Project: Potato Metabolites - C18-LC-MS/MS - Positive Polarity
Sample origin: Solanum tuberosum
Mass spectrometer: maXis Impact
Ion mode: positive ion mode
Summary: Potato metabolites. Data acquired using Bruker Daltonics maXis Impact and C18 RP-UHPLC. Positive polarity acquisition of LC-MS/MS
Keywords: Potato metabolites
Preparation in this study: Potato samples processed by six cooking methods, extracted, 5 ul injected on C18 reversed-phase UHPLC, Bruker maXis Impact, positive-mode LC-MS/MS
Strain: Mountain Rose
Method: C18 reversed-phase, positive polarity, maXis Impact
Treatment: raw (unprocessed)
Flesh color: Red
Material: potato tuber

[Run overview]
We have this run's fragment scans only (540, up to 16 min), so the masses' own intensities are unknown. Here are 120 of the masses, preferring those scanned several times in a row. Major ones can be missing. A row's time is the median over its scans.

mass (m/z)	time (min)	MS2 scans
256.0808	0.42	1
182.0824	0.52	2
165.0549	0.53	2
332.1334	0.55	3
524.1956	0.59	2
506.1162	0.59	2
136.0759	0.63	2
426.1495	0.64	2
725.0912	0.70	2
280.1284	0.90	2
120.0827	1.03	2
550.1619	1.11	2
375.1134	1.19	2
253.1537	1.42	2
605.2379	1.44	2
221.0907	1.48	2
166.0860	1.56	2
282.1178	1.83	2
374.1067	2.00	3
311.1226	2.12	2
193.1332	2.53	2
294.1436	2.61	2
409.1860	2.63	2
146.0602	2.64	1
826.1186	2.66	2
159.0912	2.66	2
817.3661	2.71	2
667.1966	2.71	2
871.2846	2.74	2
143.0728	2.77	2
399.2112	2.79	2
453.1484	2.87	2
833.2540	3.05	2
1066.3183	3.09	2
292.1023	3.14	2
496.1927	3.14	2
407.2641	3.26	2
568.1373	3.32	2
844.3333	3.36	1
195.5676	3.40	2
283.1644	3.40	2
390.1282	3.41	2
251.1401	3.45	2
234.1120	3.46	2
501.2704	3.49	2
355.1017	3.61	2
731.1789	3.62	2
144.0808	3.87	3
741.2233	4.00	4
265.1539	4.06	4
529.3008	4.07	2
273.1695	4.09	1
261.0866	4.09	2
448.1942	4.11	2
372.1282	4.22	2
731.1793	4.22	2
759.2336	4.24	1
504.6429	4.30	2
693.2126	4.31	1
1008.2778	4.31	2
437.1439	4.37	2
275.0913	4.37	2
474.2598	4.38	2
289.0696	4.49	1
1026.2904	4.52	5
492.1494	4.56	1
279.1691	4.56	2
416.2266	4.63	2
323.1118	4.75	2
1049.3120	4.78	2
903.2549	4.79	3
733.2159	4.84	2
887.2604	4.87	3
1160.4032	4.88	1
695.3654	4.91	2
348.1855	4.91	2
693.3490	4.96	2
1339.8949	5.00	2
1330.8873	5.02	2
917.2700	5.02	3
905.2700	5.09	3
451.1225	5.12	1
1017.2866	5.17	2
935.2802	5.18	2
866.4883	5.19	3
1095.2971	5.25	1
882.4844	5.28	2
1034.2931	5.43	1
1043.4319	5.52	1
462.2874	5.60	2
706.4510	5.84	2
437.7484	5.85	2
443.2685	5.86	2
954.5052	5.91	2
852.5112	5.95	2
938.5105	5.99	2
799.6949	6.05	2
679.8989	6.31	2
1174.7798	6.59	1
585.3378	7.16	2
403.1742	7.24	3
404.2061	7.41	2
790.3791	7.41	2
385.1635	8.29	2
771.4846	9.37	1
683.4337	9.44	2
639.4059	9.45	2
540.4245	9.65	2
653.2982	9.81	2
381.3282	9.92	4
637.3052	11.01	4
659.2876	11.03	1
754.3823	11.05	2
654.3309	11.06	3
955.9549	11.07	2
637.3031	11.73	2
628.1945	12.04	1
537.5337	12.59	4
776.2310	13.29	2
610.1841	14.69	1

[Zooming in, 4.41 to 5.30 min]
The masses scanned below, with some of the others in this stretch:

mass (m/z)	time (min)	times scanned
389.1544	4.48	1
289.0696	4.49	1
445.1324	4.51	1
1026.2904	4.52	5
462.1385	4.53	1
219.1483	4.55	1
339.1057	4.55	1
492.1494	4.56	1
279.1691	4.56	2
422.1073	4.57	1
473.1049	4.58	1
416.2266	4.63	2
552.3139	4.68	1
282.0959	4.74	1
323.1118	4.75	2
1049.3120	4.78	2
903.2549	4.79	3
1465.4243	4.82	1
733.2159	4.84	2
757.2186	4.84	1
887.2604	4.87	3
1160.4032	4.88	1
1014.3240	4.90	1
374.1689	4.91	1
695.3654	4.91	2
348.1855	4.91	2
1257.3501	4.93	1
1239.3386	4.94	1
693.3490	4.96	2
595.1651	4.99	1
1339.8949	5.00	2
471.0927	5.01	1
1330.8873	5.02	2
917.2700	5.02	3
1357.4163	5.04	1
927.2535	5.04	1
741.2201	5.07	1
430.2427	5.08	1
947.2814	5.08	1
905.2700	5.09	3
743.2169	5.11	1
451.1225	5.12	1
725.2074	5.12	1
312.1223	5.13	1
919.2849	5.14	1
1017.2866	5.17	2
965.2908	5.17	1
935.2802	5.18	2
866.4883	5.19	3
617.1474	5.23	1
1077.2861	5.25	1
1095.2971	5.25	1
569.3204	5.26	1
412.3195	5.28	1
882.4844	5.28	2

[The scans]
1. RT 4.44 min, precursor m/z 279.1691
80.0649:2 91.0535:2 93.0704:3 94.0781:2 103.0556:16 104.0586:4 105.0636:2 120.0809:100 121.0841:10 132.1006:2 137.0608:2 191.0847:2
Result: [M+H]+ of C15H22N2O3; a weak lead is Phenylalanylisoleucine, CCC(C)C(NC(=O)C(N)Cc1ccccc1)C(=O)O or something close to it. This scan alone may not settle the call.
Chance of each structure for C15H22N2O3 [M+H]+:
Phenylalanylisoleucine, CCC(C)C(NC(=O)C(N)Cc1ccccc1)C(=O)O, p=0.06
H-Phe-Leu-OH, CC(C)CC(NC(=O)C(N)Cc1ccccc1)C(=O)O, p=0.05
none of these, p=0.89
Assigned peaks:
120.0809 = C8H10N+ (loss of C7H13NO3)

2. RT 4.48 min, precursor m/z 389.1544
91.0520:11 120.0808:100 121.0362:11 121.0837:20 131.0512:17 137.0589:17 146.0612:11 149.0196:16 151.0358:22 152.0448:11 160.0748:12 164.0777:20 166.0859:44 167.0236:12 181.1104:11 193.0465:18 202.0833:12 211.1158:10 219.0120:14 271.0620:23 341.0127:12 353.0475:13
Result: Low-mass fragments fit 152.0448 C6H6N3O2+, 120.0808 C8H10N+. Often a marker: 120.0808 (phenylalanine immonium); isomers are possible.

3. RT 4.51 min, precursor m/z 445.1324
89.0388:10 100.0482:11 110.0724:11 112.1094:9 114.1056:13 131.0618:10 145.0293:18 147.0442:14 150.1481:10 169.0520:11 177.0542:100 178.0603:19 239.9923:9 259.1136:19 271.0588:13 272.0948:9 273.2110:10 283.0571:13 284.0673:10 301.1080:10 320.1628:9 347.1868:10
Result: Ion C19H25O12+, likely [M+H]+ of C19H24O12; structure open. This scan alone may not settle the call.
Assigned peaks:
301.1080 = C17H17O5+
177.0542 = C10H9O3+
147.0442 = C9H7O2+
145.0293 = C9H5O2+
89.0388 = C7H5+

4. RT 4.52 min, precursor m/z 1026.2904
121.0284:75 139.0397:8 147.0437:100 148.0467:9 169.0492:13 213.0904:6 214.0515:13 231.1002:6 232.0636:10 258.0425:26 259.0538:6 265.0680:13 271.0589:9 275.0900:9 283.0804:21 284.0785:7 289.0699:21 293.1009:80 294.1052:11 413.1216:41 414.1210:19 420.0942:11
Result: Low-mass fragments fit 139.0397 C7H7O3+.

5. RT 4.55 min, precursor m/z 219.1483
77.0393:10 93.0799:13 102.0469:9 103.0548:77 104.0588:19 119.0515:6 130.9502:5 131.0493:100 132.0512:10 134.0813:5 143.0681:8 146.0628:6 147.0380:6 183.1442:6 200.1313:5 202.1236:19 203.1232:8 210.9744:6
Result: Ion formula probably C13H19N2O+. This spectrum alone may not be enough to confirm it.
Chance of each structure for C13H18N2O [M+H]+:
Cinnamoyl putrescin, NCCCCNC(=O)C=Cc1ccccc1, p=0.10
none of these, p=0.90
Assigned peaks:
202.1236 = C13H16NO+ (loss of NH3)
131.0493 = C9H7O+ (loss of C4H12N2)
103.0548 = C8H7+ (loss of C5H12N2O)
77.0393 = C6H5+ (loss of C7H14N2O)

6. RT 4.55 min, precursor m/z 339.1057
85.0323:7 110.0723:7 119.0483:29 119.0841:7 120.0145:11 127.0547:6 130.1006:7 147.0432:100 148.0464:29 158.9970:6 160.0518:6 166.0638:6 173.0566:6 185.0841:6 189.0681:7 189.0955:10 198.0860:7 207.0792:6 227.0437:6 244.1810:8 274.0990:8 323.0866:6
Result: Ion formula probably C16H19O8+. This scan alone may not settle the call.
Assigned peaks:
147.0432 = C9H7O2+ (loss of C7H12O6)
127.0547 = C10H7+
119.0483 = C8H7O+

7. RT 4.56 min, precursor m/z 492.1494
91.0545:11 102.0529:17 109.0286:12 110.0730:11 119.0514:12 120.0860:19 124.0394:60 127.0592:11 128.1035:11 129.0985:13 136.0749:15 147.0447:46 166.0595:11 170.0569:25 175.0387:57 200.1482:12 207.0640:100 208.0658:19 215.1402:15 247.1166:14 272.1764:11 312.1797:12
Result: Ion formula probably C23H26NO11+.
Assigned peaks:
247.1166 = C11H19O6+
207.0640 = C11H11O4+
175.0387 = C10H7O3+
170.0569 = C8H10O4+•
147.0447 = C9H7O2+
109.0286 = C6H5O2+
91.0545 = C7H7+

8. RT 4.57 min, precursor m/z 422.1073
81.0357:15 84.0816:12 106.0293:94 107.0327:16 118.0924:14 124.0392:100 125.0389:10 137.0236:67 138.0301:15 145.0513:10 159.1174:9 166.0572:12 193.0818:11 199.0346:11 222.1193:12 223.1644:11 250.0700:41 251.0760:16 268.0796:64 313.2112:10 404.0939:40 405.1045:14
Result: Ion formula probably C19H20NO10+.
Assigned peaks:
405.1045 = C19H19NO9+•
250.0700 = C12H12NO5+ (loss of C7H8O5)
159.1174 = C12H15+
137.0236 = C7H5O3+
124.0392 = C6H6NO2+
106.0293 = C6H4NO+
84.0816 = C5H10N+

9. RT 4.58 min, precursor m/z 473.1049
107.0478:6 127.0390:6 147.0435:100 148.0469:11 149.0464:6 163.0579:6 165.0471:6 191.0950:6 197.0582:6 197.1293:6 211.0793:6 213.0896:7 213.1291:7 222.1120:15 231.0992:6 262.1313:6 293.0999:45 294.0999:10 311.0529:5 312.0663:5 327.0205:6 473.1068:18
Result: Ion formula probably C21H22NaO11+. This scan alone may not settle the call.
Assigned peaks:
473.1068 = precursor
311.0529 = C15H12NaO6+ (loss of C6H10O5)
293.0999 = C13H18NaO6+ (loss of C8H4O5)
231.0992 = C12H16NaO3+
213.0896 = C12H14NaO2+
197.0582 = C11H10NaO2+
147.0435 = C9H7O2+
127.0390 = C6H7O3+
107.0478 = C5H8NaO+

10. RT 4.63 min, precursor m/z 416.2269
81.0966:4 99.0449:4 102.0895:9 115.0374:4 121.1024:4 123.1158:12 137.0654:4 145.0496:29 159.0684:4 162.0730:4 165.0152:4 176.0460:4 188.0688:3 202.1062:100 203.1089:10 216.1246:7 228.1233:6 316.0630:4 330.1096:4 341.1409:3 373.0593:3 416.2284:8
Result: Ion C20H34NO8+, likely [M+H]+ of C20H33NO8; structure open. This scan alone may not settle the call.
Chance of each structure for C20H33NO8 [M+H]+:
COC(=O)CCC(=O)OC1CC(C)(C)N(CCOC(=O)CCC(=O)O)C(C)(C)C1 (in silico), p=0.17
none of these, p=0.83
Assigned peaks:
416.2284 = precursor
228.1233 = C11H18NO4+ (loss of C9H16O4)
202.1062 = C9H16NO4+
145.0496 = C6H9O4+

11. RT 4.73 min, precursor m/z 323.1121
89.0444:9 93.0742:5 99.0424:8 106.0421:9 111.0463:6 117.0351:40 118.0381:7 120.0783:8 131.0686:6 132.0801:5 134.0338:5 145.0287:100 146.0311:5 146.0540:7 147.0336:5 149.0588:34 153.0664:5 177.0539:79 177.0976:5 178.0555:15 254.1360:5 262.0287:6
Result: Ion C16H19O7+, likely [M+H]+ of C16H18O7; structure open. This scan alone may not settle the call.
Assigned peaks:
177.0539 = C10H9O3+ (loss of C6H10O4)
149.0588 = C9H9O2+ (loss of C7H10O5)
145.0287 = C9H5O2+ (loss of C7H14O5)

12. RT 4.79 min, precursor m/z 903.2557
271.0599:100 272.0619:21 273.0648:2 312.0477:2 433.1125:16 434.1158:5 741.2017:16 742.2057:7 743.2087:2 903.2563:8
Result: Ion C42H47O22+, likely [M]+ of C42H47O22; structure open. Likely class: Flavonoids.
Chance of each structure:
O=C(C=Cc1ccc(O)cc1)OCC1OC(Oc2cc3c(OC4OC(CO)C(O)C(O)C4O)cc(=O)cc-3oc2-c2ccc(O)cc2)C(OC2OC(CO)C(O)C(O)C2O)C(O)C1O as [M+H]+, p=0.05
O=C(C=Cc1ccc(O)cc1)OCC1OC(OC2C(Oc3cc4c(OC5OC(CO)C(O)C(O)C5O)cc(O)cc4[o+]c3-c3ccc(O)cc3)OC(CO)C(O)C2O)C(O)C(O)C1O as [M]+, p=0.05
none of these, p=0.90
Assigned peaks:
903.2563 = precursor
741.2017 = C36H37O17+ (loss of C6H10O5)
433.1125 = C21H21O10+
271.0599 = C15H11O5+

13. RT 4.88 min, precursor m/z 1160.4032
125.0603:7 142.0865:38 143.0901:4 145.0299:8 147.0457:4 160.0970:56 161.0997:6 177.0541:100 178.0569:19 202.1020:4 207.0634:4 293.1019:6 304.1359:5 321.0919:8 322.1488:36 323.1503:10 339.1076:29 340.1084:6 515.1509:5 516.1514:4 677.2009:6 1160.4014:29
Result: Low-mass fragments fit 142.0865 C7H12NO2+, 125.0603 C7H9O2+.

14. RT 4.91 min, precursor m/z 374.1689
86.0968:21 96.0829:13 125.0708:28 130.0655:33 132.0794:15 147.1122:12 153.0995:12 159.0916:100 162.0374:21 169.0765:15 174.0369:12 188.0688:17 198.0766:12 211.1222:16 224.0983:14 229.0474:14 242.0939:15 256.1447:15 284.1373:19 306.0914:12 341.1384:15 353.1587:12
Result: Low-mass fragments fit 159.0916 C10H11N2+, 147.1122 C6H15N2O2+, 130.0655 C9H8N+, 86.0968 C5H12N+. Often a marker: 159.0916 (tryptophan immonium), 130.0655 (indole methylene), 86.0968 (leucine or isoleucine immonium); isomers are possible.

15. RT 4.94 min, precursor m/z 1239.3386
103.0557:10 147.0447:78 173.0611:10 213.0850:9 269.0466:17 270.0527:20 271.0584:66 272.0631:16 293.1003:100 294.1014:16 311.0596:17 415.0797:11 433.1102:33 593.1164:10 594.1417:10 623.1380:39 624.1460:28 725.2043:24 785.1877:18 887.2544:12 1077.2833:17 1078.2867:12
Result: Ion formula probably C56H64NaO30+.
Assigned peaks:
1078.2867 = C50H55NaO25+•
1077.2833 = C50H54NaO25+ (loss of C6H10O5)
433.1102 = C19H22NaO10+
271.0584 = C13H12NaO5+
270.0527 = C15H10O5+•
269.0466 = C6H14NaO10+
147.0447 = C9H7O2+

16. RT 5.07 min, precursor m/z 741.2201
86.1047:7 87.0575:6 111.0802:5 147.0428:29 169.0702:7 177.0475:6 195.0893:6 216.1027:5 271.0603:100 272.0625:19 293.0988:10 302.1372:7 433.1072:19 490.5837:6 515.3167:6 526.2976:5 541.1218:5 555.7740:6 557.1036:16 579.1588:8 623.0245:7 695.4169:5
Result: Ion C33H41O19+, likely [M+H]+ of C33H40O19; structure open.
Assigned peaks:
579.1588 = C23H31O17+ (loss of C10H10O2)
541.1218 = C23H25O15+
271.0603 = C15H11O5+
169.0702 = C5H13O6+
111.0802 = C7H11O+

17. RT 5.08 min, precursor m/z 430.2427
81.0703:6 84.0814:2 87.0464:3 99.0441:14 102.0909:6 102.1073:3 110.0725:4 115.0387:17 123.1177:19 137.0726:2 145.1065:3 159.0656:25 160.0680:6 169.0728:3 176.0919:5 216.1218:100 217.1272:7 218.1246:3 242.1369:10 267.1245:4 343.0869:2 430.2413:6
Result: Likely COC(=O)CCC(=O)OCCN1C(C)(C)CC(OC(=O)CCC(=O)OC)CC1(C)C (C21H35NO8, [M+H]+). Likely class: Carboxylic acids and derivatives.
Chance of each structure for C21H35NO8 [M+H]+:
COC(=O)CCC(=O)OCCN1C(C)(C)CC(OC(=O)CCC(=O)OC)CC1(C)C, p=0.76
none of these, p=0.24
Assigned peaks:
430.2413 = precursor
216.1218 = C10H18NO4+
176.0919 = C7H14NO4+
159.0656 = C7H11O4+ (*CCOC(=O)CCC(=O)OC)
123.1177 = C9H15+
115.0387 = C5H7O3+ (*C(=O)CCC(=O)OC)
102.0909 = C5H12NO+
99.0441 = C5H7O2+
81.0703 = C6H9+

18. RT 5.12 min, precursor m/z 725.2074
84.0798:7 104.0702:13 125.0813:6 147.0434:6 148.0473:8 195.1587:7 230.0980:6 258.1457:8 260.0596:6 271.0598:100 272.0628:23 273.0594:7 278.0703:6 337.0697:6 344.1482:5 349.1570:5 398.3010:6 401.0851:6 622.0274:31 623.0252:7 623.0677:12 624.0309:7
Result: Ion formula probably C36H37O16+.
Chance of each structure for C36H37O16 [M]+:
Pelargonidin 3-(4'''-p-coumarylrutinoside), CC1OC(OCC2OC(Oc3cc4c(O)cc(O)cc4[o+]c3-c3ccc(O)cc3)C(O)C(O)C2O)C(O)C(O)C1OC(=O)C=Cc1ccc(O)cc1, p=0.21
none of these, p=0.79
Assigned peaks:
401.0851 = C20H17O9+
349.1570 = C26H21O+
337.0697 = C19H13O6+
273.0594 = C11H13O8+
271.0598 = C15H11O5+
147.0434 = C9H7O2+

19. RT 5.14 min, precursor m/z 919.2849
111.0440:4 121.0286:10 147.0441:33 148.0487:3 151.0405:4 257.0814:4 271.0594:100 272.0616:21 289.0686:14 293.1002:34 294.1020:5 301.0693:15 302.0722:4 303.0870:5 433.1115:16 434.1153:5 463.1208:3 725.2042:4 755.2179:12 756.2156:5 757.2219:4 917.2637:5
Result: Ion C43H51O22+, likely [M+H]+ of C43H50O22; structure open.
Assigned peaks:
755.2179 = C37H39O17+ (loss of C6H12O5)
725.2042 = C36H37O16+ (loss of C7H14O6)
433.1115 = C21H21O10+
303.0870 = C16H15O6+
301.0693 = C16H13O6+
271.0594 = C15H11O5+
257.0814 = C15H13O4+
147.0441 = C9H7O2+
121.0286 = C7H5O2+

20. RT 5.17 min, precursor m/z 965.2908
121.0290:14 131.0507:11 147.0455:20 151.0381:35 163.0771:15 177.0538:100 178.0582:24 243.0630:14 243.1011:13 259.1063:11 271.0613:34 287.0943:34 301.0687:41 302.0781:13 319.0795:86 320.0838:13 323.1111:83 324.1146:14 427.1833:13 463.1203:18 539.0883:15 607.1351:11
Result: Ion formula probably C44H53O24+.
Chance of each structure for C44H52O24 [M+H]+:
COc1ccc(C=CC(=O)OC2C(C)OC(OCC3OC(OC4=Cc5c(cc(O)cc5OC5OC(CO)C(O)C(O)C5O)OC4c4cc(O)c(O)c(OC)c4)C(O)C(O)C3O)C(O)C2O)cc1O, p=0.16
COc1cc(C=CC(=O)OC2C(C)OC(OCC3OC(OC4=Cc5c(cc(O)cc5OC5OC(CO)C(O)C(O)C5O)OC4c4cc(O)c(O)c(OC)c4)C(O)C(O)C3O)C(O)C2O)ccc1O, p=0.13
COc1cc(C=CC(=O)OC2C(C)OC(OCC3OC(OC4=C(c5cc(O)c(O)c(OC)c5)OC5=CC(O)C=C(OC6OC(CO)C(O)C(O)C6O)C5=C4)C(O)C(O)C3O)C(O)C2O)ccc1O, p=0.06
COc1cc(C=CC(=O)O)ccc1OC1C(C)OC(OCC2OC(OC3=C(c4cc(O)c(O)c(OC)c4)Oc4cc(O)cc(OC5OC(CO)C(O)C(O)C5O)c4C3)C(O)C(O)C2O)C(O)C1O, p=0.05
COc1ccc(C=CC(=O)OCC2OC(OC3=Cc4c(cc(O)cc4OC4OC(CO)C(O)C(O)C4O)OC3c3ccc(O)c(OC)c3)C(OC3OC(CO)C(O)C(O)C3O)C(O)C2O)cc1O, p=0.04
none of these, p=0.56
Assigned peaks:
607.1351 = C20H31O21+
539.0883 = C19H23O18+
463.1203 = C29H19O6+
427.1833 = C17H31O12+
323.1111 = C16H19O7+
319.0795 = C16H15O7+
302.0781 = C16H14O6+•
271.0613 = C15H11O5+
243.1011 = C15H15O3+
177.0538 = C10H9O3+
151.0381 = C8H7O3+
121.0290 = C7H5O2+

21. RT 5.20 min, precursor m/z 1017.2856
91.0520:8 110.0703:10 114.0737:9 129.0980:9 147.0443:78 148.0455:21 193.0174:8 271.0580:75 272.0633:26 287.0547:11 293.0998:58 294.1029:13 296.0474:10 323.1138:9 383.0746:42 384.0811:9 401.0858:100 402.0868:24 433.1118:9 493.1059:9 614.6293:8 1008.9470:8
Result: Ion formula probably C47H53O25+.
Assigned peaks:
433.1118 = C21H21O10+
401.0858 = C20H17O9+
383.0746 = C20H15O8+
323.1138 = C16H19O7+
287.0547 = C15H11O6+
147.0443 = C9H7O2+

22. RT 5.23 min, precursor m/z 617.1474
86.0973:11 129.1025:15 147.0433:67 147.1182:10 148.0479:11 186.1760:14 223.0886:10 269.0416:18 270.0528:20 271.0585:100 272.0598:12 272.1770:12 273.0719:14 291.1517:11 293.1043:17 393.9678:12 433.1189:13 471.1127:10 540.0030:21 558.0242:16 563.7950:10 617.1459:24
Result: Low-mass fragments fit 129.1025 C6H13N2O+, 86.0973 C5H12N+.

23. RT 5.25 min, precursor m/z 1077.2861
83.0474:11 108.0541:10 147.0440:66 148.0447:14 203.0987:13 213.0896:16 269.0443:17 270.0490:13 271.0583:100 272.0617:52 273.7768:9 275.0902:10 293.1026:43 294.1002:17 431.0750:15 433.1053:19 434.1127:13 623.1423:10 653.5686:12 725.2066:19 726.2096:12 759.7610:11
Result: Ion formula probably C52H53O25+. Another ion of the same compound would help confirm this.
Assigned peaks:
725.2066 = C36H37O16+
434.1127 = C28H18O5+•
433.1053 = C28H17O5+
431.0750 = C24H15O8+
293.1026 = C15H17O6+
275.0902 = C15H15O5+
269.0443 = C15H9O5+
147.0440 = C9H7O2+

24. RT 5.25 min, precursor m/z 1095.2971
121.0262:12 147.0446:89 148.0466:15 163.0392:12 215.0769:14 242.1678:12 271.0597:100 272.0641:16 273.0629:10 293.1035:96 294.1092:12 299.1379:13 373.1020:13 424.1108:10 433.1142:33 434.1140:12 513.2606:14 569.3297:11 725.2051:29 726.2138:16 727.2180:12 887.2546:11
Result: [M]+ of C52H55O26; a weak lead is COc1cc(C=CC(=O)OCC2OC(OC3C(Oc4cc5c(OC6OC(CO)C(O)C(O)C6O)cc(O)cc5[o+]c4-c4ccc(O)cc4)OC(COC(=O)C=Cc4ccc(O)c(O)c4)C(O)C3O)C(O)C(O)C2O)ccc1O or something close to it. Likely class: Flavonoids.
Assigned peaks:
887.2546 = C49H43O16+
725.2051 = C36H37O16+
434.1140 = C28H18O5+•
433.1142 = C21H21O10+
424.1108 = C30H16O3+•
293.1035 = C15H17O6+
271.0597 = C15H11O5+
242.1678 = C17H22O+•
215.0769 = C6H15O8+
163.0392 = C9H7O3+
147.0446 = C9H7O2+

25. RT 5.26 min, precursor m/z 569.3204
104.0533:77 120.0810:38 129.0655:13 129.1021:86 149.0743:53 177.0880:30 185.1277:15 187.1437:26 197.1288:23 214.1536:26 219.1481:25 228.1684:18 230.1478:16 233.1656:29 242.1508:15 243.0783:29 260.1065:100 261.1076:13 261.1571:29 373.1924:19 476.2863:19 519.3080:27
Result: Low-mass fragments fit 129.0655 C5H9N2O2+, 120.0810 C8H10N+. Often a marker: 120.0810 (phenylalanine immonium); isomers are possible.

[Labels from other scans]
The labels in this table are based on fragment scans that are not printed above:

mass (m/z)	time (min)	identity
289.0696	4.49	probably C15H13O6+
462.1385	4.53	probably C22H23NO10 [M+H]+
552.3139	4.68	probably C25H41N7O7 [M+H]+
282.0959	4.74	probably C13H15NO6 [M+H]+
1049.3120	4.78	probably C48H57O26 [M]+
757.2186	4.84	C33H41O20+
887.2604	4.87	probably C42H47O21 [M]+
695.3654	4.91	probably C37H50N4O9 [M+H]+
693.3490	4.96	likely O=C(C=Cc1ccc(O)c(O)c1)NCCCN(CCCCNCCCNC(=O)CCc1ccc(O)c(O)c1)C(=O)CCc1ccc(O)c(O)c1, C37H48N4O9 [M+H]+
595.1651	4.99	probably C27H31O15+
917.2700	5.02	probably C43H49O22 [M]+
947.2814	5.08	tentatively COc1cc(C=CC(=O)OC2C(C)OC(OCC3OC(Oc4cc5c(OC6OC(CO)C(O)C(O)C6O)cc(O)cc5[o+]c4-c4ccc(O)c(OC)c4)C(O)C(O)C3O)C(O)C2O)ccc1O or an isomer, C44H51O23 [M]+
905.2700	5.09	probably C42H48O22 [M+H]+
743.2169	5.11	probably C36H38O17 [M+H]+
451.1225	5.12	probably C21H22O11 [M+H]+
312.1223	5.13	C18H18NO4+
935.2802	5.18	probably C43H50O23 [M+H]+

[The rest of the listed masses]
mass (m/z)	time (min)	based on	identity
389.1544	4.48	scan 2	not assigned
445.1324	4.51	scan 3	probably C19H24O12 [M+H]+
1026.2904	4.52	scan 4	not assigned
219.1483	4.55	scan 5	tentatively C13H19N2O+
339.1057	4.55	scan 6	tentatively C16H19O8+
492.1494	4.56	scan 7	tentatively C23H26NO11+
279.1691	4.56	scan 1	tentatively Phenylalanylisoleucine or an isomer, C15H22N2O3 [M+H]+
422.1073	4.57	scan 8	tentatively C19H20NO10+
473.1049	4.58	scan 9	tentatively C21H22NaO11+
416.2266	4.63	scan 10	probably C20H33NO8 [M+H]+
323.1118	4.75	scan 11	probably C16H18O7 [M+H]+
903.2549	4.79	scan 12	probably C42H47O22 [M]+
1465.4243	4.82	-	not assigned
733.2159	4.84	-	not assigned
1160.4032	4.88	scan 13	not assigned
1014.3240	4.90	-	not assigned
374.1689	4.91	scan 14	not assigned
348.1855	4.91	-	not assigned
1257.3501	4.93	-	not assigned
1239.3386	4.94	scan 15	tentatively C56H64NaO30+
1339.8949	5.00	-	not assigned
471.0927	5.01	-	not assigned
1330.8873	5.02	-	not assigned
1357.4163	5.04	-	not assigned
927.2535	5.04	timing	probably [M+Na]+ of the molecule that gives 905.2700 (C42H48O22)
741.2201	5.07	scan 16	probably C33H40O19 [M+H]+
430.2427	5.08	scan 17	likely COC(=O)CCC(=O)OCCN1C(C)(C)CC(OC(=O)CCC(=O)OC)CC1(C)C, C21H35NO8 [M+H]+, usually a lab contaminant
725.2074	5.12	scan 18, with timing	probably [M+H-H2O]+ of the molecule that gives 743.2169 (C36H38O17)
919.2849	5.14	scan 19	probably C43H50O22 [M+H]+
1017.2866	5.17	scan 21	tentatively C47H53O25+
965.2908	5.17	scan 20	tentatively C44H53O24+
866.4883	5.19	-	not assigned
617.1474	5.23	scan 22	not assigned
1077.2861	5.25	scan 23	tentatively C52H53O25+
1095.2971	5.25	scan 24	tentatively COc1cc(C=CC(=O)OCC2OC(OC3C(Oc4cc5c(OC6OC(CO)C(O)C(O)C6O)cc(O)cc5[o+]c4-c4ccc(O)cc4)OC(COC(=O)C=Cc4ccc(O)c(O)c4)C(O)C3O)C(O)C(O)C2O)ccc1O or an isomer, C52H55O26 [M]+
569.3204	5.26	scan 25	not assigned
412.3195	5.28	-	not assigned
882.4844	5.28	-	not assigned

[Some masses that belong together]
- At 5.09 min, 2 masses probably come from one molecule, C42H48O22: 905.2700 [M+H]+ and 927.2535 [M+Na]+.
- At 5.11 min, 2 masses probably come from one molecule, C36H38O17: 743.2169 [M+H]+ and 725.2074 [M+H-H2O]+.